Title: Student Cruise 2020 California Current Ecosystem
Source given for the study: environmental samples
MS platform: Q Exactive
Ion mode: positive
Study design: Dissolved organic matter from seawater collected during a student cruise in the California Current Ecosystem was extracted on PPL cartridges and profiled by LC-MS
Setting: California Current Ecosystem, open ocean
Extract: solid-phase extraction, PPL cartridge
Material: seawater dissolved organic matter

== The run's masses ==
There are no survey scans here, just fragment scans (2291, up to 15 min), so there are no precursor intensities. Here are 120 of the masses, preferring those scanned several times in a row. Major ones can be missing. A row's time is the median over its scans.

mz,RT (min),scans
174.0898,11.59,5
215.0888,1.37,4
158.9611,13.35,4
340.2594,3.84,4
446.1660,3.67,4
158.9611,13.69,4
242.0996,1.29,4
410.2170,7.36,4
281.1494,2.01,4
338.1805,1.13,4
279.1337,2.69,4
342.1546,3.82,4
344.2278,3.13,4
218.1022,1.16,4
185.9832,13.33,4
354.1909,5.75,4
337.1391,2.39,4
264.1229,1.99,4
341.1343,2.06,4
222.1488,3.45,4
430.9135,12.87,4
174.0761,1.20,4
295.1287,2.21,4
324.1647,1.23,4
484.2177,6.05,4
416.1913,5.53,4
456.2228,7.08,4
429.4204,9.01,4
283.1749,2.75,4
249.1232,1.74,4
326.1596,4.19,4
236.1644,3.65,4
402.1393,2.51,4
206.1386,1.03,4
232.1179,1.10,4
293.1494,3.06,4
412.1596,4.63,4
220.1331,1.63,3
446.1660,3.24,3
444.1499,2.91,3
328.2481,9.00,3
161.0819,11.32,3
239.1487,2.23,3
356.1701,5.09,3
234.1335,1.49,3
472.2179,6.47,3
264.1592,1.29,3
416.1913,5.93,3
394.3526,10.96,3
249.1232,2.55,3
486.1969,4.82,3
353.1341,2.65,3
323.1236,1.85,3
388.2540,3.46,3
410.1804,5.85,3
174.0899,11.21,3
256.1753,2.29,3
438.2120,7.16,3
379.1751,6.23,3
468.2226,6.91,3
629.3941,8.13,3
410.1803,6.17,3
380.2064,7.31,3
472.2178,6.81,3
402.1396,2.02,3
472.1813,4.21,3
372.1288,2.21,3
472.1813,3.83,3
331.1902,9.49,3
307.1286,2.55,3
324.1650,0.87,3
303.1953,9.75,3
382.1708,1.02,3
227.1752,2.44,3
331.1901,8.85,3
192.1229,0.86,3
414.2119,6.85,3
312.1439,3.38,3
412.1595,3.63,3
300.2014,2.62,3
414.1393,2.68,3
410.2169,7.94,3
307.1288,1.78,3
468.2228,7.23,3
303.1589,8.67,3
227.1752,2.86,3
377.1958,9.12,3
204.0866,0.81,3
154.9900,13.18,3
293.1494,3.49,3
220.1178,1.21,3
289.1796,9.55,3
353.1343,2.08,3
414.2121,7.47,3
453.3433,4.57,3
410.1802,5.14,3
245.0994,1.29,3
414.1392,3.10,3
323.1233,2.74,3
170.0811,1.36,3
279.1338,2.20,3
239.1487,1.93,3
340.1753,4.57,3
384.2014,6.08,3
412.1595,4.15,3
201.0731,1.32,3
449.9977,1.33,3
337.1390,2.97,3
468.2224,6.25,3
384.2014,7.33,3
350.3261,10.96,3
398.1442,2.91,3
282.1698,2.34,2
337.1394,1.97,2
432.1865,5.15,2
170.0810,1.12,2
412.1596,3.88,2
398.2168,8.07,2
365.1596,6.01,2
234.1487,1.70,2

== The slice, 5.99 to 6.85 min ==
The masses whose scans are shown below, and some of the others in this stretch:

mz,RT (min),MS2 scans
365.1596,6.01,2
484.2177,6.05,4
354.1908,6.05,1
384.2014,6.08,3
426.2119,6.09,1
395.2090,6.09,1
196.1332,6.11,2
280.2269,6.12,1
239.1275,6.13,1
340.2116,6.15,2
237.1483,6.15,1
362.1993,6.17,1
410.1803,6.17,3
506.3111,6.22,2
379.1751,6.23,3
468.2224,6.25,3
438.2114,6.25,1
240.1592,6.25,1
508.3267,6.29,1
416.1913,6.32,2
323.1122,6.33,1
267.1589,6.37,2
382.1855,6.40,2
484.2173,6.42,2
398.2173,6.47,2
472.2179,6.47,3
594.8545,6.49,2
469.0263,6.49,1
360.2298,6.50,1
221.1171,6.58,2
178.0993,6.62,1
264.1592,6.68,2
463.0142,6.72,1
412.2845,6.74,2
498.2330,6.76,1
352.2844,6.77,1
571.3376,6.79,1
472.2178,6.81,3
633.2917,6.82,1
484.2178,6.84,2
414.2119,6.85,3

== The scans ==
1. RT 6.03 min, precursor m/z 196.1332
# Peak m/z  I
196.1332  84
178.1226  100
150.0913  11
Ion formula C11H18NO2+; adduct and structure open.
Fragment ions: m/z 150.0913 C9H12NO+ loss of C2H6O; m/z 178.1226 C11H16NO+ loss of H2O; m/z 196.1332 C11H18NO2+ precursor

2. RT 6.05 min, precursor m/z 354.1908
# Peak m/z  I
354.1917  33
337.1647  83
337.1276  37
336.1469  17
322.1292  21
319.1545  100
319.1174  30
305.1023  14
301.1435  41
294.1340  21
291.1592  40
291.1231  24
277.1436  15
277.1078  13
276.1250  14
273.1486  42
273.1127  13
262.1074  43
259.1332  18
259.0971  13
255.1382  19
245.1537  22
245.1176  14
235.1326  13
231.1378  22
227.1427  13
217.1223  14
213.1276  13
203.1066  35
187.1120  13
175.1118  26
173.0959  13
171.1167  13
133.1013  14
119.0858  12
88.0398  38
Ion formula C18H28NO6+; adduct and structure open.
Fragment ions: m/z 119.0858 C9H11+; m/z 133.1013 C10H13+; m/z 171.1167 C13H15+ loss of C5H13NO6; m/z 173.0959 C12H13O+ loss of C6H15NO5; m/z 175.1118 C12H15O+ loss of C6H13NO5; m/z 187.1120 C13H15O+ loss of C5H13NO5; m/z 203.1066 C13H15O2+ loss of C5H13NO4; m/z 213.1276 C15H17O+; m/z 217.1223 C14H17O2+ loss of C4H11NO4; m/z 231.1378 C15H19O2+ loss of C3H9NO4; m/z 245.1176 C15H17O3+; m/z 245.1537 C16H21O2+ loss of C2H7NO4; m/z 255.1382 C17H19O2+; m/z 259.0971 C15H15O4+; m/z 259.1332 C16H19O3+; m/z 273.1127 C16H17O4+; m/z 273.1486 C17H21O3+; m/z 277.1078 C15H17O5+; m/z 277.1436 C16H21O4+ loss of C2H7NO2; m/z 291.1231 C16H19O5+; m/z 291.1592 C17H23O4+ loss of CH5NO2; m/z 294.1340 C15H20NO5+ loss of C3H8O; m/z 301.1435 C18H21O4+ loss of 2 H2O + NH3; m/z 319.1545 C18H23O5+ loss of H2O + NH3; m/z 337.1647 C18H25O6+ loss of NH3; m/z 354.1917 C18H28NO6+ precursor

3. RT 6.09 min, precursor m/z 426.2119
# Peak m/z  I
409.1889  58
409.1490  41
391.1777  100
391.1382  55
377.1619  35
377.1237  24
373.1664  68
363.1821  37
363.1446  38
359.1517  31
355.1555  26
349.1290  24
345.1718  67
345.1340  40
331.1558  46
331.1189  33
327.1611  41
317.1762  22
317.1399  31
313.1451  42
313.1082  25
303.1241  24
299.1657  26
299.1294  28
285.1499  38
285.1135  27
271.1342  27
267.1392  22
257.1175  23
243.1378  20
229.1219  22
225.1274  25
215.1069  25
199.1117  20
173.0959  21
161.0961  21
Likely formula C21H28O8 ([M+NH4]+, ion C21H32NO8+).
Fragment ions: m/z 161.0961 C11H13O+; m/z 173.0959 C12H13O+; m/z 199.1117 C14H15O+; m/z 215.1069 C14H15O2+; m/z 225.1274 C16H17O+; m/z 243.1378 C16H19O2+ loss of C5H13NO6; m/z 267.1392 C18H19O2+; m/z 285.1499 C18H21O3+; m/z 299.1294 C18H19O4+; m/z 299.1657 C19H23O3+; m/z 313.1082 C18H17O5+; m/z 313.1451 C19H21O4+; m/z 317.1399 C18H21O5+; m/z 317.1762 C19H25O4+ loss of C2H7NO4; m/z 327.1611 C20H23O4+; m/z 331.1189 C18H19O6+; m/z 331.1558 C19H23O5+; m/z 345.1340 C19H21O6+; m/z 345.1718 C20H25O5+; m/z 349.1290 C18H21O7+; m/z 355.1555 C21H23O5+; m/z 363.1446 C19H23O7+; m/z 363.1821 C20H27O6+ loss of CH5NO2; m/z 373.1664 C21H25O6+ loss of 2 H2O + NH3; m/z 377.1619 C20H25O7+; m/z 391.1777 C21H27O7+ loss of H2O + NH3

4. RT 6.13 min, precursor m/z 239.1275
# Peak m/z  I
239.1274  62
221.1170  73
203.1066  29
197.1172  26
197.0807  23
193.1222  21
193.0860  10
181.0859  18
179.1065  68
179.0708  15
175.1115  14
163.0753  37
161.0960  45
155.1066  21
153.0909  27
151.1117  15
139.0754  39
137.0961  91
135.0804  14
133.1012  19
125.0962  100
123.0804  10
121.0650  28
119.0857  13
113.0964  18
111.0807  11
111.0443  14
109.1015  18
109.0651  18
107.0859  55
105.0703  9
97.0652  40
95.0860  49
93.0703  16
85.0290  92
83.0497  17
Likely formula C13H18O4 ([M+H]+, ion C13H19O4+).
Fragment ions: m/z 83.0497 C5H7O+ loss of C8H12O3; m/z 85.0290 C4H5O2+ loss of C9H14O2; m/z 93.0703 C7H9+ loss of C6H10O4; m/z 95.0860 C7H11+ loss of C6H8O4; m/z 97.0652 C6H9O+ loss of C7H10O3; m/z 105.0703 C8H9+ loss of C5H10O4; m/z 107.0859 C8H11+ loss of C5H8O4; m/z 109.0651 C7H9O+ loss of C6H10O3; m/z 109.1015 C8H13+ loss of C5H6O4; m/z 111.0443 C6H7O2+ loss of C7H12O2; m/z 111.0807 C7H11O+ loss of C6H8O3; m/z 113.0964 C7H13O+ loss of C6H6O3; m/z 119.0857 C9H11+ loss of C4H8O4; m/z 121.0650 C8H9O+ loss of C5H10O3; m/z 123.0804 C8H11O+ loss of C5H8O3; m/z 125.0962 C8H13O+ loss of C5H6O3; m/z 133.1012 C10H13+ loss of C3H6O4; m/z 135.0804 C9H11O+ loss of C4H8O3; m/z 137.0961 C9H13O+ loss of C4H6O3; m/z 139.0754 C8H11O2+ loss of C5H8O2; m/z 151.1117 C10H15O+ loss of C3H4O3; m/z 153.0909 C9H13O2+ loss of C4H6O2; m/z 155.1066 C9H15O2+ loss of C4H4O2; m/z 161.0960 C11H13O+ loss of C2H6O3; m/z 163.0753 C10H11O2+ loss of C3H8O2; m/z 175.1115 C12H15O+ loss of CH2O2 + H2O; m/z 179.0708 C10H11O3+ loss of C3H8O; m/z 179.1065 C11H15O2+ loss of C2H4O2; m/z 181.0859 C10H13O3+ loss of C3H6O; m/z 193.0860 C11H13O3+ loss of C2H6O; m/z 193.1222 C12H17O2+ loss of CH2O2; m/z 197.0807 C10H13O4+ loss of C3H6; m/z 197.1172 C11H17O3+ loss of C2H2O; m/z 203.1066 C13H15O2+ loss of 2 H2O; m/z 221.1170 C13H17O3+ loss of H2O; m/z 239.1274 C13H19O4+ precursor

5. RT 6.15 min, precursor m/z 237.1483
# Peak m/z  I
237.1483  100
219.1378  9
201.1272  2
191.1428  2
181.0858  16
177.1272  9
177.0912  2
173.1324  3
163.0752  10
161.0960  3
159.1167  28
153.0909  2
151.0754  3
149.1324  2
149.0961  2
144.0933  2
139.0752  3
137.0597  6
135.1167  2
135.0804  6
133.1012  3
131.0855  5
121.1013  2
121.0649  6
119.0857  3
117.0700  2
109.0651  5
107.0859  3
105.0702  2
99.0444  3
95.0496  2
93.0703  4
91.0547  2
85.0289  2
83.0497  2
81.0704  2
Likely formula C14H20O3 ([M+H]+, ion C14H21O3+).
Fragment ions: m/z 81.0704 C6H9+ loss of C8H12O3; m/z 83.0497 C5H7O+ loss of C9H14O2; m/z 85.0289 C4H5O2+ loss of C10H16O; m/z 91.0547 C7H7+ loss of C7H14O3; m/z 93.0703 C7H9+ loss of C7H12O3; m/z 95.0496 C6H7O+ loss of C8H14O2; m/z 99.0444 C5H7O2+ loss of C9H14O; m/z 105.0702 C8H9+ loss of C6H12O3; m/z 107.0859 C8H11+ loss of C6H10O3; m/z 109.0651 C7H9O+ loss of C7H12O2; m/z 117.0700 C9H9+ loss of C5H12O3; m/z 119.0857 C9H11+ loss of C5H10O3; m/z 121.0649 C8H9O+ loss of C6H12O2; m/z 121.1013 C9H13+ loss of C5H8O3; m/z 131.0855 C10H11+ loss of C4H10O3; m/z 133.1012 C10H13+ loss of C4H8O3; m/z 135.0804 C9H11O+ loss of C5H10O2; m/z 135.1167 C10H15+ loss of C4H6O3; m/z 137.0597 C8H9O2+ loss of C6H12O; m/z 139.0752 C8H11O2+ loss of C6H10O; m/z 149.0961 C10H13O+ loss of C4H8O2; m/z 149.1324 C11H17+ loss of C3H4O3; m/z 151.0754 C9H11O2+ loss of C5H10O; m/z 153.0909 C9H13O2+ loss of C5H8O; m/z 159.1167 C12H15+ loss of C2H6O3; m/z 161.0960 C11H13O+ loss of C3H8O2; m/z 163.0752 C10H11O2+ loss of C4H10O; m/z 173.1324 C13H17+ loss of CH2O2 + H2O; m/z 177.0912 C11H13O2+ loss of C3H8O; m/z 177.1272 C12H17O+ loss of C2H4O2; m/z 181.0858 C10H13O3+ loss of C4H8; m/z 191.1428 C13H19O+ loss of CH2O2; m/z 201.1272 C14H17O+ loss of 2 H2O; m/z 219.1378 C14H19O2+ loss of H2O; m/z 237.1483 C14H21O3+ precursor

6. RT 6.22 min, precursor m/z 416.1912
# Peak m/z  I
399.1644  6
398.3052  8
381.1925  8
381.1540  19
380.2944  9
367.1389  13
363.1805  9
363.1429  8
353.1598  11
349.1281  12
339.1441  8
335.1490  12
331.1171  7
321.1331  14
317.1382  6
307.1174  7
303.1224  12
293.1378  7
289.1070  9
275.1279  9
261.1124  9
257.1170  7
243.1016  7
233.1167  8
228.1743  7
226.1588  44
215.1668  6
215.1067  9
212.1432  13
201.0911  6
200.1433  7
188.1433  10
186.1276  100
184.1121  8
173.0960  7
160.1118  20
Ion formula C19H30NO9+; adduct and structure open.
Fragment ions: m/z 160.1118 C11H14N+; m/z 173.0960 C12H13O+; m/z 184.1121 C13H14N+; m/z 186.1276 C13H16N+; m/z 188.1433 C13H18N+; m/z 200.1433 C14H18N+; m/z 201.0911 C13H13O2+; m/z 212.1432 C15H18N+; m/z 215.1067 C14H15O2+; m/z 226.1588 C16H20N+; m/z 275.1279 C16H19O4+; m/z 289.1070 C16H17O5+; m/z 335.1490 C18H23O6+; m/z 339.1441 C17H23O7+ loss of C2H7NO2; m/z 353.1598 C18H25O7+ loss of CH5NO2; m/z 367.1389 C18H23O8+

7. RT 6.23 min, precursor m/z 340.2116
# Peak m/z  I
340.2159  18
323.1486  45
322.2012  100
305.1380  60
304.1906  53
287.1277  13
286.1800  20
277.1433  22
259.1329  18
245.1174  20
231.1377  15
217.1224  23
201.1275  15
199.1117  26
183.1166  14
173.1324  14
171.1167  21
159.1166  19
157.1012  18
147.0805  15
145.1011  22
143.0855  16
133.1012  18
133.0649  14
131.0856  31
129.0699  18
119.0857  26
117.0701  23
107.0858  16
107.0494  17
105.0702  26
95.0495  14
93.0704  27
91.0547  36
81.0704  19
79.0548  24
Ion formula C18H30NO5+; adduct and structure open.
Fragment ions: m/z 79.0548 C6H7+; m/z 81.0704 C6H9+; m/z 91.0547 C7H7+; m/z 93.0704 C7H9+; m/z 95.0495 C6H7O+; m/z 105.0702 C8H9+; m/z 107.0494 C7H7O+; m/z 107.0858 C8H11+; m/z 117.0701 C9H9+; m/z 119.0857 C9H11+; m/z 129.0699 C10H9+; m/z 131.0856 C10H11+; m/z 133.0649 C9H9O+; m/z 133.1012 C10H13+; m/z 143.0855 C11H11+; m/z 145.1011 C11H13+ loss of C7H17NO5; m/z 147.0805 C10H11O+ loss of C8H19NO4; m/z 157.1012 C12H13+; m/z 159.1166 C12H15+ loss of C6H15NO5; m/z 171.1167 C13H15+; m/z 173.1324 C13H17+ loss of C5H13NO5; m/z 183.1166 C14H15+; m/z 245.1174 C15H17O3+; m/z 259.1329 C16H19O3+; m/z 322.2012 C18H28NO4+ loss of H2O; m/z 340.2159 C18H30NO5+ precursor

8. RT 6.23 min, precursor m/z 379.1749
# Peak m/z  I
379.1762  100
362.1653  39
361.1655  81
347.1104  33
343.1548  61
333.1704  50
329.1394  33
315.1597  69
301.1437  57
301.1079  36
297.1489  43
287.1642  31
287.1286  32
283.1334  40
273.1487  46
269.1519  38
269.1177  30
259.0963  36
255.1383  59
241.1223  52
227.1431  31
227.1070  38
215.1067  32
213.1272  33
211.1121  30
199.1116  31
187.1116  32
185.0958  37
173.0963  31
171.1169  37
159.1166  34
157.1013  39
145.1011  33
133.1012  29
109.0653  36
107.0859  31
Likely formula C20H26O7 ([M+H]+, ion C20H27O7+).
Fragment ions: m/z 107.0859 C8H11+; m/z 109.0653 C7H9O+; m/z 133.1012 C10H13+; m/z 145.1011 C11H13+; m/z 157.1013 C12H13+; m/z 159.1166 C12H15+; m/z 171.1169 C13H15+; m/z 173.0963 C12H13O+; m/z 185.0958 C13H13O+ loss of C7H14O6; m/z 187.1116 C13H15O+ loss of C7H12O6; m/z 199.1116 C14H15O+ loss of C6H12O6; m/z 211.1121 C15H15O+ loss of C5H12O6; m/z 213.1272 C15H17O+ loss of C5H10O6; m/z 215.1067 C14H15O2+ loss of C6H12O5; m/z 227.1070 C15H15O2+ loss of C5H12O5; m/z 227.1431 C16H19O+ loss of C4H8O6; m/z 241.1223 C16H17O2+ loss of C4H10O5; m/z 255.1383 C17H19O2+ loss of C3H8O5; m/z 269.1177 C17H17O3+; m/z 273.1487 C17H21O3+ loss of C3H6O4; m/z 283.1334 C18H19O3+; m/z 287.1286 C17H19O4+ loss of C3H8O3; m/z 287.1642 C18H23O3+ loss of C2H4O4; m/z 297.1489 C19H21O3+; m/z 301.1079 C17H17O5+; m/z 301.1437 C18H21O4+ loss of C2H6O3; m/z 315.1597 C19H23O4+ loss of CH2O2 + H2O; m/z 329.1394 C19H21O5+; m/z 333.1704 C19H25O5+ loss of CH2O2; m/z 343.1548 C20H23O5+ loss of 2 H2O; m/z 361.1655 C20H25O6+ loss of H2O; m/z 379.1762 C20H27O7+ precursor

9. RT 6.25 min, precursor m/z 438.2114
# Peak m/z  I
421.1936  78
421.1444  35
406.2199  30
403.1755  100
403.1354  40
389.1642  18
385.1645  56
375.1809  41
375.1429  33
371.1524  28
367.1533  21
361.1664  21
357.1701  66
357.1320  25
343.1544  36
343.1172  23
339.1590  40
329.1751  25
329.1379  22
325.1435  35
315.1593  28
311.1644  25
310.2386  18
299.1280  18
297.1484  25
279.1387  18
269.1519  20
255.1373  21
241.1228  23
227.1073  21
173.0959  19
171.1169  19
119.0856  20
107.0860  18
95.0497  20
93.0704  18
Likely formula C22H28O8 ([M+NH4]+, ion C22H32NO8+).
Fragment ions: m/z 93.0704 C7H9+; m/z 95.0497 C6H7O+; m/z 107.0860 C8H11+; m/z 119.0856 C9H11+; m/z 171.1169 C13H15+; m/z 173.0959 C12H13O+; m/z 227.1073 C15H15O2+; m/z 241.1228 C16H17O2+ loss of C6H15NO6; m/z 279.1387 C19H19O2+; m/z 311.1644 C20H23O3+; m/z 315.1593 C19H23O4+ loss of C3H9NO4; m/z 325.1435 C20H21O4+; m/z 329.1751 C20H25O4+ loss of C2H7NO4; m/z 343.1544 C20H23O5+; m/z 357.1701 C21H25O5+; m/z 361.1664 C20H25O6+ loss of C2H7NO2; m/z 375.1809 C21H27O6+ loss of CH5NO2; m/z 385.1645 C22H25O6+ loss of 2 H2O + NH3; m/z 403.1755 C22H27O7+ loss of H2O + NH3

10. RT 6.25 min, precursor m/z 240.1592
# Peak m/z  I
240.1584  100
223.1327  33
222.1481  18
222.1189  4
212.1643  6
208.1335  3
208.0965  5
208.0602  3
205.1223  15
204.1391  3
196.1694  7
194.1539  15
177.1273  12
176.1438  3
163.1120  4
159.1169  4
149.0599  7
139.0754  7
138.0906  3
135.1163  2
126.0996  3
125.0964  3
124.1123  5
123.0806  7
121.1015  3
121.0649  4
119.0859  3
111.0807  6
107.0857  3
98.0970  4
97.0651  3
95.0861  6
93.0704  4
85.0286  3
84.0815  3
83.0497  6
Mass differences fit NH3 to 223.1327, H2O + NH3 to 205.1223, CO2 to 196.1694, CH2O2 to 194.1539. Low-mass fragments fit 163.1120 C11H15O+, 125.0964 C8H13O+, 124.1123 C8H14N+, 123.0806 C8H11O+, 121.1015 C9H13+, 121.0649 C8H9O+, 119.0859 C9H11+, 111.0807 C7H11O+, 107.0857 C8H11+, 98.0970 C6H12N+, 97.0651 C6H9O+, 95.0861 C7H11+, 93.0704 C7H9+, 85.0286 C4H5O2+, 84.0815 C5H10N+, 83.0497 C5H7O+.

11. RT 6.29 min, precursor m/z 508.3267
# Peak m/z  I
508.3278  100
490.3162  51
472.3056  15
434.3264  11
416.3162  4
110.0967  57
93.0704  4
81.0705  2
Ion formula C28H46NO7+; adduct and structure open.
Fragment ions: m/z 81.0705 C6H9+; m/z 93.0704 C7H9+; m/z 110.0967 C7H12N+; m/z 416.3162 C26H42NO3+ loss of C2H4O4; m/z 434.3264 C26H44NO4+ loss of C2H2O3; m/z 490.3162 C28H44NO6+ loss of H2O; m/z 508.3278 C28H46NO7+ precursor

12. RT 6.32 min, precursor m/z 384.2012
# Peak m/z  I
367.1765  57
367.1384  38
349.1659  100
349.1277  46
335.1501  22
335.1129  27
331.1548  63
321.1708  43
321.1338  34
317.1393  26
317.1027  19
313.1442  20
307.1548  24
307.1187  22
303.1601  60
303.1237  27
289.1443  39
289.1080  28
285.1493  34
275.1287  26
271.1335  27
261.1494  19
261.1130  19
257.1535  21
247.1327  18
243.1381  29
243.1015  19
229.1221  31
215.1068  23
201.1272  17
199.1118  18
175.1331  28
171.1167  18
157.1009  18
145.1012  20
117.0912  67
Likely formula C19H26O7 ([M+NH4]+, ion C19H30NO7+).
Fragment ions: m/z 117.0912 C6H13O2+; m/z 145.1012 C11H13+; m/z 157.1009 C12H13+; m/z 171.1167 C13H15+; m/z 175.1331 C9H19O3+; m/z 199.1118 C14H15O+; m/z 201.1272 C14H17O+ loss of C5H13NO6; m/z 243.1381 C16H19O2+; m/z 247.1327 C15H19O3+ loss of C4H11NO4; m/z 257.1535 C17H21O2+; m/z 261.1494 C16H21O3+ loss of C3H9NO4; m/z 271.1335 C17H19O3+; m/z 275.1287 C16H19O4+; m/z 285.1493 C18H21O3+; m/z 289.1080 C16H17O5+; m/z 289.1443 C17H21O4+; m/z 303.1237 C17H19O5+; m/z 303.1601 C18H23O4+; m/z 307.1187 C16H19O6+; m/z 307.1548 C17H23O5+ loss of C2H7NO2; m/z 313.1442 C19H21O4+; m/z 317.1393 C18H21O5+; m/z 321.1338 C17H21O6+; m/z 321.1708 C18H25O5+ loss of CH5NO2; m/z 331.1548 C19H23O5+ loss of 2 H2O + NH3; m/z 335.1501 C18H23O6+; m/z 349.1659 C19H25O6+ loss of H2O + NH3; m/z 367.1765 C19H27O7+ loss of NH3

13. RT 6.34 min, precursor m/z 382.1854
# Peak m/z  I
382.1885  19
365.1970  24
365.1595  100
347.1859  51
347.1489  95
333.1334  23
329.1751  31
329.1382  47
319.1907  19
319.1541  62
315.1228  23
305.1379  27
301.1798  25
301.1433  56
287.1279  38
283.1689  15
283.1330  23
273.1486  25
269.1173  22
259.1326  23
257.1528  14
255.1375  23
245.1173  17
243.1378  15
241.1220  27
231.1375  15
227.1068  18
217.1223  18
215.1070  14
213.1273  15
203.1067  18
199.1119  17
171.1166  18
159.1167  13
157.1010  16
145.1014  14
Likely formula C19H24O7 ([M+NH4]+, ion C19H28NO7+).
Fragment ions: m/z 145.1014 C11H13+; m/z 157.1010 C12H13+; m/z 159.1167 C12H15+; m/z 171.1166 C13H15+; m/z 199.1119 C14H15O+ loss of C5H13NO6; m/z 203.1067 C13H15O2+ loss of C6H13NO5; m/z 213.1273 C15H17O+ loss of C4H11NO6; m/z 215.1070 C14H15O2+ loss of C5H13NO5; m/z 217.1223 C14H17O2+ loss of C5H11NO5; m/z 243.1378 C16H19O2+ loss of C3H9NO5; m/z 245.1173 C15H17O3+ loss of C4H11NO4; m/z 269.1173 C17H17O3+; m/z 273.1486 C17H21O3+ loss of C2H7NO4; m/z 283.1330 C18H19O3+; m/z 287.1279 C17H19O4+; m/z 315.1228 C18H19O5+; m/z 319.1541 C18H23O5+ loss of CH5NO2; m/z 333.1334 C18H21O6+; m/z 347.1489 C19H23O6+ loss of H2O + NH3; m/z 365.1595 C19H25O7+ loss of NH3; m/z 382.1885 C19H28NO7+ precursor

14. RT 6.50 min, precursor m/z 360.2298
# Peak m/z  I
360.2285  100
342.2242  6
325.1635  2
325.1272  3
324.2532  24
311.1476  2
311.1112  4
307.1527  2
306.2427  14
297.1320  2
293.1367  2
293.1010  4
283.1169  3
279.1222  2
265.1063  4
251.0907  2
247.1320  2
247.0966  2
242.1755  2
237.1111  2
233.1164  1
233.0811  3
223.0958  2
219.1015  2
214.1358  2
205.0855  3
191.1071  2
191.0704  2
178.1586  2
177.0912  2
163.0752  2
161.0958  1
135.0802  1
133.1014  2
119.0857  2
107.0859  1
Low-mass fragments fit 133.1014 C10H13+, 119.0857 C9H11+, 107.0859 C8H11+.

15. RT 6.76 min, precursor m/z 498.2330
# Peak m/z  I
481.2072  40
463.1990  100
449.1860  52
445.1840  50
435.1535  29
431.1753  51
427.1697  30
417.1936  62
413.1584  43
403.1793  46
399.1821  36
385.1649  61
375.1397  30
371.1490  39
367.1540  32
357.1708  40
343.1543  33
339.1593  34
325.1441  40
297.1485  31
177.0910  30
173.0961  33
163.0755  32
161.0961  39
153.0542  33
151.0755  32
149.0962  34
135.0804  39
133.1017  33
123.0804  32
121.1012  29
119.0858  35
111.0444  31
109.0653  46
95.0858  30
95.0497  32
Likely formula C24H32O10 ([M+NH4]+, ion C24H36NO10+).
Fragment ions: m/z 95.0497 C6H7O+; m/z 95.0858 C7H11+; m/z 109.0653 C7H9O+; m/z 111.0444 C6H7O2+; m/z 119.0858 C9H11+; m/z 121.1012 C9H13+; m/z 123.0804 C8H11O+; m/z 133.1017 C10H13+; m/z 135.0804 C9H11O+; m/z 149.0962 C10H13O+; m/z 151.0755 C9H11O2+; m/z 153.0542 C8H9O3+; m/z 161.0961 C11H13O+; m/z 163.0755 C10H11O2+; m/z 173.0961 C12H13O+; m/z 177.0910 C11H13O2+; m/z 339.1593 C21H23O4+; m/z 357.1708 C21H25O5+; m/z 367.1540 C22H23O5+; m/z 371.1490 C21H23O6+; m/z 385.1649 C22H25O6+; m/z 399.1821 C23H27O6+; m/z 463.1990 C24H31O9+ loss of H2O + NH3; m/z 481.2072 C24H33O10+ loss of NH3

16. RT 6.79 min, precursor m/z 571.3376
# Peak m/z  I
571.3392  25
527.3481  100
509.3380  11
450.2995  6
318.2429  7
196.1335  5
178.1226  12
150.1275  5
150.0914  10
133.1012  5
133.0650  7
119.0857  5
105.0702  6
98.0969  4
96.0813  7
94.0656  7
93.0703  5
Likely formula C32H46N2O7 ([M+H]+, ion C32H47N2O7+).
Fragment ions: m/z 93.0703 C7H9+; m/z 94.0656 C6H8N+; m/z 96.0813 C6H10N+; m/z 98.0969 C6H12N+; m/z 105.0702 C8H9+; m/z 119.0857 C9H11+; m/z 133.0650 C9H9O+; m/z 133.1012 C10H13+; m/z 150.0914 C9H12NO+; m/z 150.1275 C10H16N+; m/z 178.1226 C11H16NO+; m/z 196.1335 C11H18NO2+; m/z 318.2429 C20H32NO2+; m/z 509.3380 C31H45N2O4+ loss of CH2O3; m/z 527.3481 C31H47N2O5+ loss of CO2; m/z 571.3392 C32H47N2O7+ precursor

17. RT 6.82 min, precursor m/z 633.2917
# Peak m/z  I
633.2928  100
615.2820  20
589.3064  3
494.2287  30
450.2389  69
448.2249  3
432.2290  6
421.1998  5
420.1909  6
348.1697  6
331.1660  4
Likely formula C34H40N4O8 ([M+H]+, ion C34H41N4O8+).
Fragment ions: m/z 331.1660 C18H23N2O4+; m/z 432.2290 C26H30N3O3+; m/z 448.2249 C26H30N3O4+ loss of C8H11NO4; m/z 450.2389 C26H32N3O4+ loss of C8H9NO4; m/z 494.2287 C27H32N3O6+ loss of C7H9NO2; m/z 615.2820 C34H39N4O7+ loss of H2O; m/z 633.2928 C34H41N4O8+ precursor

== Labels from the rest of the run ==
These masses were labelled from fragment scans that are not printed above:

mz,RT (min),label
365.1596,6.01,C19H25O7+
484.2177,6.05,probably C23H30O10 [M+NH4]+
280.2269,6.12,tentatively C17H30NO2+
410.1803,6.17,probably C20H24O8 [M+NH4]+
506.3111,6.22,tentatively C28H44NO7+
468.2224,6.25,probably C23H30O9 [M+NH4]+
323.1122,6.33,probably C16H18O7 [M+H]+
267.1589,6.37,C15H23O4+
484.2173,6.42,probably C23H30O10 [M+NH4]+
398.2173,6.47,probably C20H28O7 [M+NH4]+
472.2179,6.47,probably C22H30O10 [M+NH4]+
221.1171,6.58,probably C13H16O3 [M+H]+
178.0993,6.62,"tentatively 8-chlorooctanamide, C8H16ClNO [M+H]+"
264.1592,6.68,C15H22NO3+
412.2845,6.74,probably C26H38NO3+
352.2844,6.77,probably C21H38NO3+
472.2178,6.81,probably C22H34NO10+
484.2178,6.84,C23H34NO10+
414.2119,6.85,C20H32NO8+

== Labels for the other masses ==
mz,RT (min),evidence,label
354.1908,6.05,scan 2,C18H28NO6+
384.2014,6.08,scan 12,probably C19H26O7 [M+NH4]+
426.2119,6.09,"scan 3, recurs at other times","probably C21H28O8 [M+NH4]+ (perhaps background, or a peak's tail)"
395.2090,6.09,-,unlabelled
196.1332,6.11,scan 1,C11H18NO2+
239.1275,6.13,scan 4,probably C13H18O4 [M+H]+
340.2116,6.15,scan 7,C18H30NO5+
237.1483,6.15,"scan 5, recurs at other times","probably C14H20O3 [M+H]+ (perhaps background, or a peak's tail)"
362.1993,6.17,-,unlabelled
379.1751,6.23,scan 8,probably C20H26O7 [M+H]+
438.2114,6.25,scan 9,probably C22H28O8 [M+NH4]+
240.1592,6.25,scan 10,unlabelled
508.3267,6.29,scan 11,C28H46NO7+
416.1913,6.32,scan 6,C19H30NO9+
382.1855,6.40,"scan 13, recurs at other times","probably C19H24O7 [M+NH4]+ (perhaps background, or a peak's tail)"
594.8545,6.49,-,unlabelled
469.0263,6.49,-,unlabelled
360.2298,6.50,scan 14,unlabelled
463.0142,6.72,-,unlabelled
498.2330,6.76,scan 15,probably C24H32O10 [M+NH4]+
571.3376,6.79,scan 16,probably C32H46N2O7 [M+H]+
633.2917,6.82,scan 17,probably C34H40N4O8 [M+H]+